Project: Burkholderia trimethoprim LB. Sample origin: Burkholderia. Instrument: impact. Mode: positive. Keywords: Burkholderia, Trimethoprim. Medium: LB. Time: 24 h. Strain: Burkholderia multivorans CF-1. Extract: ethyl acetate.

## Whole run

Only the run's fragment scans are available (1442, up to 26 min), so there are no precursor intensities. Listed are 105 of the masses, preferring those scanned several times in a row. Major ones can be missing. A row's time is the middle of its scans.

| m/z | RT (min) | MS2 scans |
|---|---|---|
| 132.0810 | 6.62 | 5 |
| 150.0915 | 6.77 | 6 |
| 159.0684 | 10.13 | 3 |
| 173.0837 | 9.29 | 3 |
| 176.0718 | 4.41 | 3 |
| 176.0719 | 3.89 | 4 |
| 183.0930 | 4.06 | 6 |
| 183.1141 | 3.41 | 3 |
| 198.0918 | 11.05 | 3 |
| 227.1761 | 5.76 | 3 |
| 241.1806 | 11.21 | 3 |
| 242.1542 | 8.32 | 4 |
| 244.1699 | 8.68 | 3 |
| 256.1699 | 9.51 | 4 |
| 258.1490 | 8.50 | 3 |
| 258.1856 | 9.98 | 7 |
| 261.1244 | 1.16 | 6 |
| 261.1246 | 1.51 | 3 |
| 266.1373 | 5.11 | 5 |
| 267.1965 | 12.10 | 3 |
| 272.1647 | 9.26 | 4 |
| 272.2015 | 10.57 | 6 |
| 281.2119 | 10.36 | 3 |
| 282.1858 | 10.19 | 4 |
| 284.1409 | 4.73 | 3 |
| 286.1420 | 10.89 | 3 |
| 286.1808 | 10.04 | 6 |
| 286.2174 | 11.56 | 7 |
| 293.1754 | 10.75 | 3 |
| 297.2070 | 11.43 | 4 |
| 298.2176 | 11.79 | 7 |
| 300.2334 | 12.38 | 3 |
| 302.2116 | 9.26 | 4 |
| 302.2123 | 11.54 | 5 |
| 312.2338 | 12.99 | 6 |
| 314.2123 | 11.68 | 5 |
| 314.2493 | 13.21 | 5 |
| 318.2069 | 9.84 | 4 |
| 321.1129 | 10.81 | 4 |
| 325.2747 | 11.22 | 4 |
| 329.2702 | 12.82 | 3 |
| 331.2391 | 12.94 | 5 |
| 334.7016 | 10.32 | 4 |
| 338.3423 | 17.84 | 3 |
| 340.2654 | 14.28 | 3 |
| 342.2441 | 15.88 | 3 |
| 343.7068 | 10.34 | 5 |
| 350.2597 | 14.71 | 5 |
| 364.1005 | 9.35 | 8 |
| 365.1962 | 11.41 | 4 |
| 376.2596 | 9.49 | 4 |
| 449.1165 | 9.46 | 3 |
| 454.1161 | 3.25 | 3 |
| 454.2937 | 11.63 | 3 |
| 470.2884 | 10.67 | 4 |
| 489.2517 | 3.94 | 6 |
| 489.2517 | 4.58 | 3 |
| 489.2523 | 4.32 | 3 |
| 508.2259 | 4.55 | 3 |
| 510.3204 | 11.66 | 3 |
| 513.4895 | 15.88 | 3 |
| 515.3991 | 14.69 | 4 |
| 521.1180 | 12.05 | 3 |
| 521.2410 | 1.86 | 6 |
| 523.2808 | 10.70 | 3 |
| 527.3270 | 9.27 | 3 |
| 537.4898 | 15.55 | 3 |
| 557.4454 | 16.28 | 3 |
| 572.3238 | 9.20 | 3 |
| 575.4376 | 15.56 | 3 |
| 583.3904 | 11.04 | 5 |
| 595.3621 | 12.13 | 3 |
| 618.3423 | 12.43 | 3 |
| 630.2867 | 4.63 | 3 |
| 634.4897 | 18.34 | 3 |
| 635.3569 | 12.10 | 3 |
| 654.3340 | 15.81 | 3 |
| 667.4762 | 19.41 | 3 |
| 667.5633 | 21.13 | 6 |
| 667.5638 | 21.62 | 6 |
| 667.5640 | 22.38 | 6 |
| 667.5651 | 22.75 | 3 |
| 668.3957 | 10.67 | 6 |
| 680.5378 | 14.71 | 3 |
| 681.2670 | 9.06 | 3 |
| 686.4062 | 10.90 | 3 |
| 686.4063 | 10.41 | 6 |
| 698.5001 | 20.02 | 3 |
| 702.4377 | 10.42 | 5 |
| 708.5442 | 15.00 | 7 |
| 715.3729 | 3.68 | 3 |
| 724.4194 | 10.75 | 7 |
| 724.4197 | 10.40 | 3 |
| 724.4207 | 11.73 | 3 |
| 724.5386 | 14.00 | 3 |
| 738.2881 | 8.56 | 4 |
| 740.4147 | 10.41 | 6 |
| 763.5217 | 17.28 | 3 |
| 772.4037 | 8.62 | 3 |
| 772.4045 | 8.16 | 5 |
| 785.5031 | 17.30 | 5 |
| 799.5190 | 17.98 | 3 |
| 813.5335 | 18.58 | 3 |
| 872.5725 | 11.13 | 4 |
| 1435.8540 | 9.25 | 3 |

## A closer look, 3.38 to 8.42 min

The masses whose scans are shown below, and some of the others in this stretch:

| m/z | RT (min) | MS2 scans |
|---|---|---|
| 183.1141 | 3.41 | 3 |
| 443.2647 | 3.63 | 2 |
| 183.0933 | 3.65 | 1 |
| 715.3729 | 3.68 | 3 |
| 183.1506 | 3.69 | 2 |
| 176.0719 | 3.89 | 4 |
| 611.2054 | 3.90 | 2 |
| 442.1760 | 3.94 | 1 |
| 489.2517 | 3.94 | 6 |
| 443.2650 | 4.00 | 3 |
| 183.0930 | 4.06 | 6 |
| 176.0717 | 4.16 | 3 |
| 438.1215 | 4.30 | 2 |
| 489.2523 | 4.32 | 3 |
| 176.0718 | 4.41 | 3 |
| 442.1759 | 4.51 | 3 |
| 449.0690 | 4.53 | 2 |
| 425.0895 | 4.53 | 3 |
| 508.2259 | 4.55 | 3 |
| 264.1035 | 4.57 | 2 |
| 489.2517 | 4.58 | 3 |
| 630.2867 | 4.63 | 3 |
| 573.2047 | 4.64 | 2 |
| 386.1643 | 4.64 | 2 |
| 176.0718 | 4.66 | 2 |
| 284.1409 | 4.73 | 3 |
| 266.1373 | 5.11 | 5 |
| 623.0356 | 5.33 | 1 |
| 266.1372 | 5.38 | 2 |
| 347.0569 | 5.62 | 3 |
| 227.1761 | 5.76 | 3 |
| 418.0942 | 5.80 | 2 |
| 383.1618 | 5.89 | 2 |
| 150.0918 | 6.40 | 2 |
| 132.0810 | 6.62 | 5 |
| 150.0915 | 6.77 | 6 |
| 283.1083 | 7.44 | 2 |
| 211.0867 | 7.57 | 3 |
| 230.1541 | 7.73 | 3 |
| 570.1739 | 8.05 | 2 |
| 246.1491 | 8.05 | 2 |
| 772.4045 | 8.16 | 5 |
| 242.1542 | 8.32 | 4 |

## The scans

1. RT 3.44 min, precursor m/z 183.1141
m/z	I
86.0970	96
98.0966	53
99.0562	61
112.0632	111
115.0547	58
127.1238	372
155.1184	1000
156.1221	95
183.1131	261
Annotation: C9H15N2O2+; most likely C9H14N2O2 as [M+H]+. No structure assigned.
Peak assignments:
- m/z 86.0970 C5H12N+ (C4H3NO2 lost)
- m/z 98.0966 C6H12N+ (C3H3NO2 lost)
- m/z 99.0562 C4H7N2O+ (C5H8O lost)
- m/z 127.1238 C7H15N2+ (C2O2 lost)
- m/z 155.1184 C8H15N2O+ (CO lost)
- m/z 183.1131 C9H15N2O2+ (precursor)
Ranked candidates for C9H14N2O2 [M+H]+:
- Cyclo(dehydroala-Leu), C=C1NC(=O)C(CC(C)C)NC1=O 0.25
- Brevibactin B, CC=C1NC(=O)C(C(C)C)NC1=O 0.04
- none of these 0.71

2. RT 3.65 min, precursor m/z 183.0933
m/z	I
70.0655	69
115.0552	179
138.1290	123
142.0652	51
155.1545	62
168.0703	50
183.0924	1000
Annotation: [M+H]+ of C12H10N2; best candidate, uncertain: Harman, Cc1nccc2c1[nH]c1ccccc12.
Peak assignments:
- m/z 115.0552 C9H7+ (C3H4N2 lost)
- m/z 142.0652 C10H8N+ (C2H3N lost)
- m/z 183.0924 C12H11N2+ (precursor)
Ranked candidates for C12H10N2 [M+H]+:
- Harman, Cc1nccc2c1[nH]c1ccccc12 0.68
- none of these 0.32

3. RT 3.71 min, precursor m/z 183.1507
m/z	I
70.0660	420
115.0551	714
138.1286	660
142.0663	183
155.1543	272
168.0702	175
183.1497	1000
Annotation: Best ion formula, uncertain: C10H19N2O+.
Peak assignments:
- m/z 70.0660 C4H8N+ (C6H11NO lost)
- m/z 138.1286 C9H16N+ (CH3NO lost)
- m/z 155.1543 C9H19N2+ (CO lost)
- m/z 183.1497 C10H19N2O+ (precursor)

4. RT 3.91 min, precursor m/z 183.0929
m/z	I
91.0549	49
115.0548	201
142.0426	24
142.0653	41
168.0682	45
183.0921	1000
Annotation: [M+H]+ of C12H10N2, probably Harman, Cc1nccc2c1[nH]c1ccccc12. Class: Harmala alkaloids.
Peak assignments:
- m/z 91.0549 C7H7+ (C5H4N2 lost)
- m/z 115.0548 C9H7+ (C3H4N2 lost)
- m/z 142.0653 C10H8N+ (C2H3N lost)
- m/z 183.0921 C12H11N2+ (precursor)
Ranked candidates for C12H10N2 [M+H]+:
- Harman, Cc1nccc2c1[nH]c1ccccc12 0.89
- none of these 0.11

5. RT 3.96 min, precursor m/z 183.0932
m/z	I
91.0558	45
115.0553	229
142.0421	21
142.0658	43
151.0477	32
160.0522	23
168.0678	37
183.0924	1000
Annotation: [M+H]+ of C12H10N2, probably Harman, Cc1nccc2c1[nH]c1ccccc12.
Peak assignments:
- m/z 91.0558 C7H7+ (C5H4N2 lost)
- m/z 115.0553 C9H7+ (C3H4N2 lost)
- m/z 142.0658 C10H8N+ (C2H3N lost)
- m/z 183.0924 C12H11N2+ (precursor)
Ranked candidates for C12H10N2 [M+H]+:
- Harman, Cc1nccc2c1[nH]c1ccccc12 0.88
- none of these 0.12

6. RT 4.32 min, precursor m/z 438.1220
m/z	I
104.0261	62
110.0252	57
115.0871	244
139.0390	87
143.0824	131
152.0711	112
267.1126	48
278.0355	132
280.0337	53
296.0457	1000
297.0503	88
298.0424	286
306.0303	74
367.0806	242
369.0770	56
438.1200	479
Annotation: Tentatively Bactobolin D, CC(N)C(=O)NC(C)C(=O)NC1C2CC(O)CC(O)=C2C(=O)OC1(C)C(Cl)Cl or a related isomer (C17H25Cl2N3O6, [M+H]+).
Peak assignments:
- m/z 110.0252 C5H4NO2+
- m/z 115.0871 C5H11N2O+
- m/z 139.0390 C7H7O3+
- m/z 143.0824 C6H11N2O2+
- m/z 152.0711 C8H10NO2+
- m/z 278.0355 C11H14Cl2NO3+ (C6H12N2O3 lost)
- m/z 296.0457 C11H16Cl2NO4+ (C6H10N2O2 lost)
- m/z 298.0424 C14H14Cl2NO2+
- m/z 306.0303 C12H14Cl2NO4+ (C5H12N2O2 lost)
- m/z 367.0806 C14H21Cl2N2O5+ (C3H5NO lost)
- m/z 438.1200 C17H26Cl2N3O6+ (precursor)

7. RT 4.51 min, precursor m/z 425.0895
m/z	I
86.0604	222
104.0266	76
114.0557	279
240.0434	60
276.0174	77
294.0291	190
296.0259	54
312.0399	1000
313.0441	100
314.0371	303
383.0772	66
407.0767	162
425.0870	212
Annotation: [M+H]+ of C16H22Cl2N2O7; best candidate, uncertain: CC(=O)NC(C)C(=O)NC1C2C(=C(O)CC(O)C2O)C(=O)OC1(C)C(Cl)Cl.
Peak assignments:
- m/z 86.0604 C4H8NO+
- m/z 104.0266 C4H7ClN+
- m/z 114.0557 C5H8NO2+
- m/z 240.0434 C11H11ClNO3+ (C5H12ClNO4 lost)
- m/z 294.0291 C11H14Cl2NO4+ (C5H9NO3 lost)
- m/z 296.0259 C14H12Cl2NO2+
- m/z 312.0399 C11H16Cl2NO5+ (C5H7NO2 lost)
- m/z 314.0371 C14H14Cl2NO3+
- m/z 383.0772 C14H21Cl2N2O6+ (C2H2O lost)
- m/z 407.0767 C16H21Cl2N2O6+ (H2O lost)
- m/z 425.0870 C16H23Cl2N2O7+ (precursor)
Ranked candidates for C16H22Cl2N2O7 [M+H]+:
- CC(=O)NC(C)C(=O)NC1C2C(=C(O)CC(O)C2O)C(=O)OC1(C)C(Cl)Cl 0.57
- none of these 0.43

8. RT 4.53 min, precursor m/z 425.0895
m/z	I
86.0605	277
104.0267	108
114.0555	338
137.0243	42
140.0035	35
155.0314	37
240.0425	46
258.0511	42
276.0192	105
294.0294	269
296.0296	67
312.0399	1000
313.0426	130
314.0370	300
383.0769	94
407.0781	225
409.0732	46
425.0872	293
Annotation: [M+H]+ of C16H22Cl2N2O7; best candidate, uncertain: CC(=O)NC(C)C(=O)NC1C2C(=C(O)CC(O)C2O)C(=O)OC1(C)C(Cl)Cl.
Peak assignments:
- m/z 86.0605 C4H8NO+
- m/z 104.0267 C4H7ClN+
- m/z 114.0555 C5H8NO2+
- m/z 137.0243 C7H5O3+
- m/z 240.0425 C11H11ClNO3+ (C5H12ClNO4 lost)
- m/z 276.0192 C11H12Cl2NO3+ (C5H11NO4 lost)
- m/z 294.0294 C11H14Cl2NO4+ (C5H9NO3 lost)
- m/z 312.0399 C11H16Cl2NO5+ (C5H7NO2 lost)
- m/z 314.0370 C14H14Cl2NO3+
- m/z 383.0769 C14H21Cl2N2O6+ (C2H2O lost)
- m/z 407.0781 C16H21Cl2N2O6+ (H2O lost)
- m/z 425.0872 C16H23Cl2N2O7+ (precursor)
Ranked candidates for C16H22Cl2N2O7 [M+H]+:
- CC(=O)NC(C)C(=O)NC1C2C(=C(O)CC(O)C2O)C(=O)OC1(C)C(Cl)Cl 0.57
- none of these 0.43

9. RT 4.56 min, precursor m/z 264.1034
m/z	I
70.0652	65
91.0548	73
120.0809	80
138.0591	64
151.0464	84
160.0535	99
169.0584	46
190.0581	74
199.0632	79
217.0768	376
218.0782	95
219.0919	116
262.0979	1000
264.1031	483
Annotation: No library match. No formula scored well. Fragments with one fitting formula: 91.0548 C7H7+, 70.0652 C4H8N+.

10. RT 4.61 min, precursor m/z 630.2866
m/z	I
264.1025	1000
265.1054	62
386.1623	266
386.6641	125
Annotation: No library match. No formula scored well.

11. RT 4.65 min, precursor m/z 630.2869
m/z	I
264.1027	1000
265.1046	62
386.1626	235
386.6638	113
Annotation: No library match. No formula scored well.

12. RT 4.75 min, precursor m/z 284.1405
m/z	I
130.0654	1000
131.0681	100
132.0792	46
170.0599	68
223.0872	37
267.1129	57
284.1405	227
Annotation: [M+H]+ of C16H17N3O2; probably cyclo(L-Trp-L-Pro), O=C1NC(Cc2c[nH]c3ccccc23)C(=O)N2CCCC12 or a near isomer.
Peak assignments:
- m/z 130.0654 C9H8N+ (C7H10N2O2 lost)
- m/z 170.0599 C11H8NO+ (C5H10N2O lost)
- m/z 267.1129 C16H15N2O2+ (NH3 lost)
- m/z 284.1405 C16H18N3O2+ (precursor)

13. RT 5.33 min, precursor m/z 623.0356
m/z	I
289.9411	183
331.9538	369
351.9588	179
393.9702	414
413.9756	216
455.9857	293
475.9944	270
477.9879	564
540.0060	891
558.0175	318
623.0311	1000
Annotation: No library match. Ranked ion formulas (unconfirmed): C21H19O22+ 0.16.

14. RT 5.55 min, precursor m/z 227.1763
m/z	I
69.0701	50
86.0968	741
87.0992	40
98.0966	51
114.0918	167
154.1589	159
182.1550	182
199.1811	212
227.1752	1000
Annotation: Tentatively Cyclo(L-leucyl-leucyl), CC(C)CC1NC(=O)C(CC(C)C)NC1=O or a related isomer (C12H22N2O2, [M+H]+).
Peak assignments:
- m/z 69.0701 C5H9+ (C7H14N2O2 lost)
- m/z 86.0968 C5H12N+ (C7H11NO2 lost)
- m/z 98.0966 C6H12N+ (C6H11NO2 lost)
- m/z 114.0918 C6H12NO+ (C6H11NO lost)
- m/z 154.1589 C10H20N+ (C2H3NO2 lost)
- m/z 182.1550 C11H20NO+ (CH3NO lost)
- m/z 199.1811 C11H23N2O+ (CO lost)
- m/z 227.1752 C12H23N2O2+ (precursor)

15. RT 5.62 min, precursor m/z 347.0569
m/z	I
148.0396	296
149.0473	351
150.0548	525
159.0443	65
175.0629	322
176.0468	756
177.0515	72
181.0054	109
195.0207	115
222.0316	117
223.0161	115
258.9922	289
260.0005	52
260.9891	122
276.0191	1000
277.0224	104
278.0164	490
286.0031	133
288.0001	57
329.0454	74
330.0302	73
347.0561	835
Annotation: C14H17Cl2N2O4+; most likely C14H16Cl2N2O4 as [M+H]+. No structure assigned.
Peak assignments:
- m/z 148.0396 C8H6NO2+ (C6H11Cl2NO2 lost)
- m/z 149.0473 C5H10ClN2O+ (C9H7ClO3 lost)
- m/z 150.0548 C8H8NO2+ (C6H9Cl2NO2 lost)
- m/z 159.0443 C10H7O2+ (C4H10Cl2N2O2 lost)
- m/z 175.0629 C7H12ClN2O+ (C7H5ClO3 lost)
- m/z 176.0468 C7H11ClNO2+ (C7H6ClNO2 lost)
- m/z 181.0054 C9H6ClO2+ (C5H11ClN2O2 lost)
- m/z 195.0207 C10H8ClO2+ (C4H9ClN2O2 lost)
- m/z 222.0316 C11H9ClNO2+ (C3H8ClNO2 lost)
- m/z 223.0161 C11H8ClO3+ (C3H9ClN2O lost)
- m/z 258.9922 C11H9Cl2O3+ (C3H8N2O lost)
- m/z 276.0191 C11H12Cl2NO3+ (C3H5NO lost)
- m/z 286.0031 C12H10Cl2NO3+ (C2H7NO lost)
- m/z 329.0454 C14H15Cl2N2O3+ (H2O lost)
- m/z 330.0302 C14H14Cl2NO4+ (NH3 lost)
- m/z 347.0561 C14H17Cl2N2O4+ (precursor)
Ranked candidates for C14H16Cl2N2O4 [M+H]+:
- CC(N)C(=O)NC1c2cccc(O)c2C(=O)OC1(C)C(Cl)Cl 0.23
- none of these 0.77

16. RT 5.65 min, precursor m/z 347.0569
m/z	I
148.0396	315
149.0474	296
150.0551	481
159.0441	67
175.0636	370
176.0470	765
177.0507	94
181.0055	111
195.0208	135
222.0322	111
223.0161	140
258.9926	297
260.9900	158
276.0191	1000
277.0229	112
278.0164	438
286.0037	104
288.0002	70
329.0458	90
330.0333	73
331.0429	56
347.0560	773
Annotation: C14H17Cl2N2O4+; most likely C14H16Cl2N2O4 as [M+H]+. No structure assigned.
Peak assignments:
- m/z 148.0396 C8H6NO2+ (C6H11Cl2NO2 lost)
- m/z 149.0474 C5H10ClN2O+ (C9H7ClO3 lost)
- m/z 150.0551 C8H8NO2+ (C6H9Cl2NO2 lost)
- m/z 159.0441 C10H7O2+ (C4H10Cl2N2O2 lost)
- m/z 175.0636 C7H12ClN2O+ (C7H5ClO3 lost)
- m/z 176.0470 C7H11ClNO2+ (C7H6ClNO2 lost)
- m/z 181.0055 C9H6ClO2+ (C5H11ClN2O2 lost)
- m/z 195.0208 C10H8ClO2+ (C4H9ClN2O2 lost)
- m/z 222.0322 C11H9ClNO2+ (C3H8ClNO2 lost)
- m/z 223.0161 C11H8ClO3+ (C3H9ClN2O lost)
- m/z 258.9926 C11H9Cl2O3+ (C3H8N2O lost)
- m/z 276.0191 C11H12Cl2NO3+ (C3H5NO lost)
- m/z 286.0037 C12H10Cl2NO3+ (C2H7NO lost)
- m/z 329.0458 C14H15Cl2N2O3+ (H2O lost)
- m/z 330.0333 C14H14Cl2NO4+ (NH3 lost)
- m/z 347.0560 C14H17Cl2N2O4+ (precursor)
Ranked candidates for C14H16Cl2N2O4 [M+H]+:
- CC(N)C(=O)NC1c2cccc(O)c2C(=O)OC1(C)C(Cl)Cl 0.23
- none of these 0.77

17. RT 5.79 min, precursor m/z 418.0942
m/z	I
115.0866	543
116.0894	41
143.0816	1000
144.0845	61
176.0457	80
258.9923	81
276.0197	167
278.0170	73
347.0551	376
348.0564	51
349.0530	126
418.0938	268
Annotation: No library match. Ranked ion formulas (unconfirmed): C16H16N7O5S+ 0.11. Fragments with one fitting formula: 115.0866 C5H11N2O+.

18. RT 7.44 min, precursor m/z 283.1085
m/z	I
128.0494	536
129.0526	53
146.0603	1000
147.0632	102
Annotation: C16H15N2O3+; most likely C16H14N2O3 as [M+H]+. No structure assigned.
Peak assignments:
- m/z 128.0494 C9H6N+ (C7H9NO3 lost)
- m/z 146.0603 C9H8NO+ (C7H7NO2 lost)

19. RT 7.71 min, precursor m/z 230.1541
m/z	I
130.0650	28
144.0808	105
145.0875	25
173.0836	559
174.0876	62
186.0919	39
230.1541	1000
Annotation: [M+H]+ of C15H19NO; best candidate, uncertain: 3-Methyl-2-pentyl-1H-quinolin-4-one, CCCCCc1[nH]c2ccccc2c(=O)c1C.
Peak assignments:
- m/z 130.0650 C9H8N+ (C6H12O lost)
- m/z 144.0808 C10H10N+ (C5H10O lost)
- m/z 186.0919 C12H12NO+ (C3H8 lost)
- m/z 230.1541 C15H20NO+ (precursor)
Ranked candidates for C15H19NO [M+H]+:
- 3-Methyl-2-pentyl-1H-quinolin-4-one, CCCCCc1[nH]c2ccccc2c(=O)c1C 0.62
- 1-Methyl-2-pentyl-4(1H)-quinolinone, CCCCCc1cc(=O)c2ccccc2n1C 0.04
- 2-methyl-3-pentyl-1H-quinolin-4-one, CCCCCc1c(C)[nH]c2ccccc2c1=O 0.04
- none of these 0.30

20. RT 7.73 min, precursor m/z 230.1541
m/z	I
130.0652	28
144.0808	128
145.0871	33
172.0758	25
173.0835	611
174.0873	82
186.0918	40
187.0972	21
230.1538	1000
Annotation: [M+H]+ of C15H19NO; best candidate, uncertain: 3-Methyl-2-pentyl-1H-quinolin-4-one, CCCCCc1[nH]c2ccccc2c(=O)c1C.
Peak assignments:
- m/z 130.0652 C9H8N+ (C6H12O lost)
- m/z 144.0808 C10H10N+ (C5H10O lost)
- m/z 172.0758 C11H10NO+ (C4H10 lost)
- m/z 186.0918 C12H12NO+ (C3H8 lost)
- m/z 230.1538 C15H20NO+ (precursor)
Ranked candidates for C15H19NO [M+H]+:
- 3-Methyl-2-pentyl-1H-quinolin-4-one, CCCCCc1[nH]c2ccccc2c(=O)c1C 0.62
- 1-Methyl-2-pentyl-4(1H)-quinolinone, CCCCCc1cc(=O)c2ccccc2n1C 0.04
- 2-methyl-3-pentyl-1H-quinolin-4-one, CCCCCc1c(C)[nH]c2ccccc2c1=O 0.04
- none of these 0.30

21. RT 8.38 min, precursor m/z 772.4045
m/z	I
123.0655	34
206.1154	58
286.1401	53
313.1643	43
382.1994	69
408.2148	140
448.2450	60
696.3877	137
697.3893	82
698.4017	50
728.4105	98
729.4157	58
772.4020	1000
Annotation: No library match. No formula scored well. Precursor loses CO2 to 728.4105, C2H2O3 to 698.4017.

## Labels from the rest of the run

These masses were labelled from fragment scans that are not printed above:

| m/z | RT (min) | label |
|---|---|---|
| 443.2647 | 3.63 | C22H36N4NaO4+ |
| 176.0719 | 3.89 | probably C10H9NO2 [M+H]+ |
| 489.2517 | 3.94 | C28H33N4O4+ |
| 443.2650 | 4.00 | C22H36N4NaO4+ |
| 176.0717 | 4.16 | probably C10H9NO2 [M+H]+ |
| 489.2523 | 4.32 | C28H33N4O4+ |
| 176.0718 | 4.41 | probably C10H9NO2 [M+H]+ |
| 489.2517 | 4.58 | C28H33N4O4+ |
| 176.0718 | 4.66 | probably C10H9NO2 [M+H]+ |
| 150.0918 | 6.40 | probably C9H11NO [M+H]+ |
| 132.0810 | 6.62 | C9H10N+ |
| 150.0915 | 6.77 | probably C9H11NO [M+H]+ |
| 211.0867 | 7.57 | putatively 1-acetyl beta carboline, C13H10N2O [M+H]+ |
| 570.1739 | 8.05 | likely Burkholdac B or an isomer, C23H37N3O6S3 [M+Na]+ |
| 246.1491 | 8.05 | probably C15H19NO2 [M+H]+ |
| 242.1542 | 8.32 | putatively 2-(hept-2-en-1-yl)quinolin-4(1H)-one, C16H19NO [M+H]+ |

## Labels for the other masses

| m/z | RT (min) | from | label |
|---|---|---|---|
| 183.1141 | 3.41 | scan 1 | probably C9H14N2O2 [M+H]+ |
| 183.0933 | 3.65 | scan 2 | tentatively Harman, C12H10N2 [M+H]+ |
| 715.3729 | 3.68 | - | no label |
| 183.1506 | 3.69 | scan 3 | tentatively C10H19N2O+ |
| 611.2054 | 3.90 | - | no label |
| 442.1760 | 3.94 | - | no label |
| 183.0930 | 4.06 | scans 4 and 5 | likely Harman, C12H10N2 [M+H]+ |
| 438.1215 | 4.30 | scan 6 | tentatively Bactobolin D or an isomer, C17H25Cl2N3O6 [M+H]+ |
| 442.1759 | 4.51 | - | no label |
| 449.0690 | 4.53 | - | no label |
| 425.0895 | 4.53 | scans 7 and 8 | tentatively CC(=O)NC(C)C(=O)NC1C2C(=C(O)CC(O)C2O)C(=O)OC1(C)C(Cl)Cl, C16H22Cl2N2O7 [M+H]+ |
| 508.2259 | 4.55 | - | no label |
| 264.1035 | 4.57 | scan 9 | no label |
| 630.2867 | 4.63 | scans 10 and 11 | no label |
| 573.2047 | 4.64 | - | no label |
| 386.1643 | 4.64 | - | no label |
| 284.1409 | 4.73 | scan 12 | likely cyclo(L-Trp-L-Pro) or an isomer, C16H17N3O2 [M+H]+ |
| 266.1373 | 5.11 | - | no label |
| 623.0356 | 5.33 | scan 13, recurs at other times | no label (perhaps background, or a peak's tail) |
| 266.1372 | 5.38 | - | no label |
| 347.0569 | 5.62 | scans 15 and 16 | probably C14H16Cl2N2O4 [M+H]+ |
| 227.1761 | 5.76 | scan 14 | tentatively Cyclo(L-leucyl-leucyl) or an isomer, C12H22N2O2 [M+H]+ |
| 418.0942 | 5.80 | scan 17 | no label |
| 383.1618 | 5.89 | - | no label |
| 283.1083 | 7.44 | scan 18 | probably C16H14N2O3 [M+H]+ |
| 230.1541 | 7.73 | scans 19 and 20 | tentatively 3-Methyl-2-pentyl-1H-quinolin-4-one, C15H19NO [M+H]+ |
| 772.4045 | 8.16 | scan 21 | no label |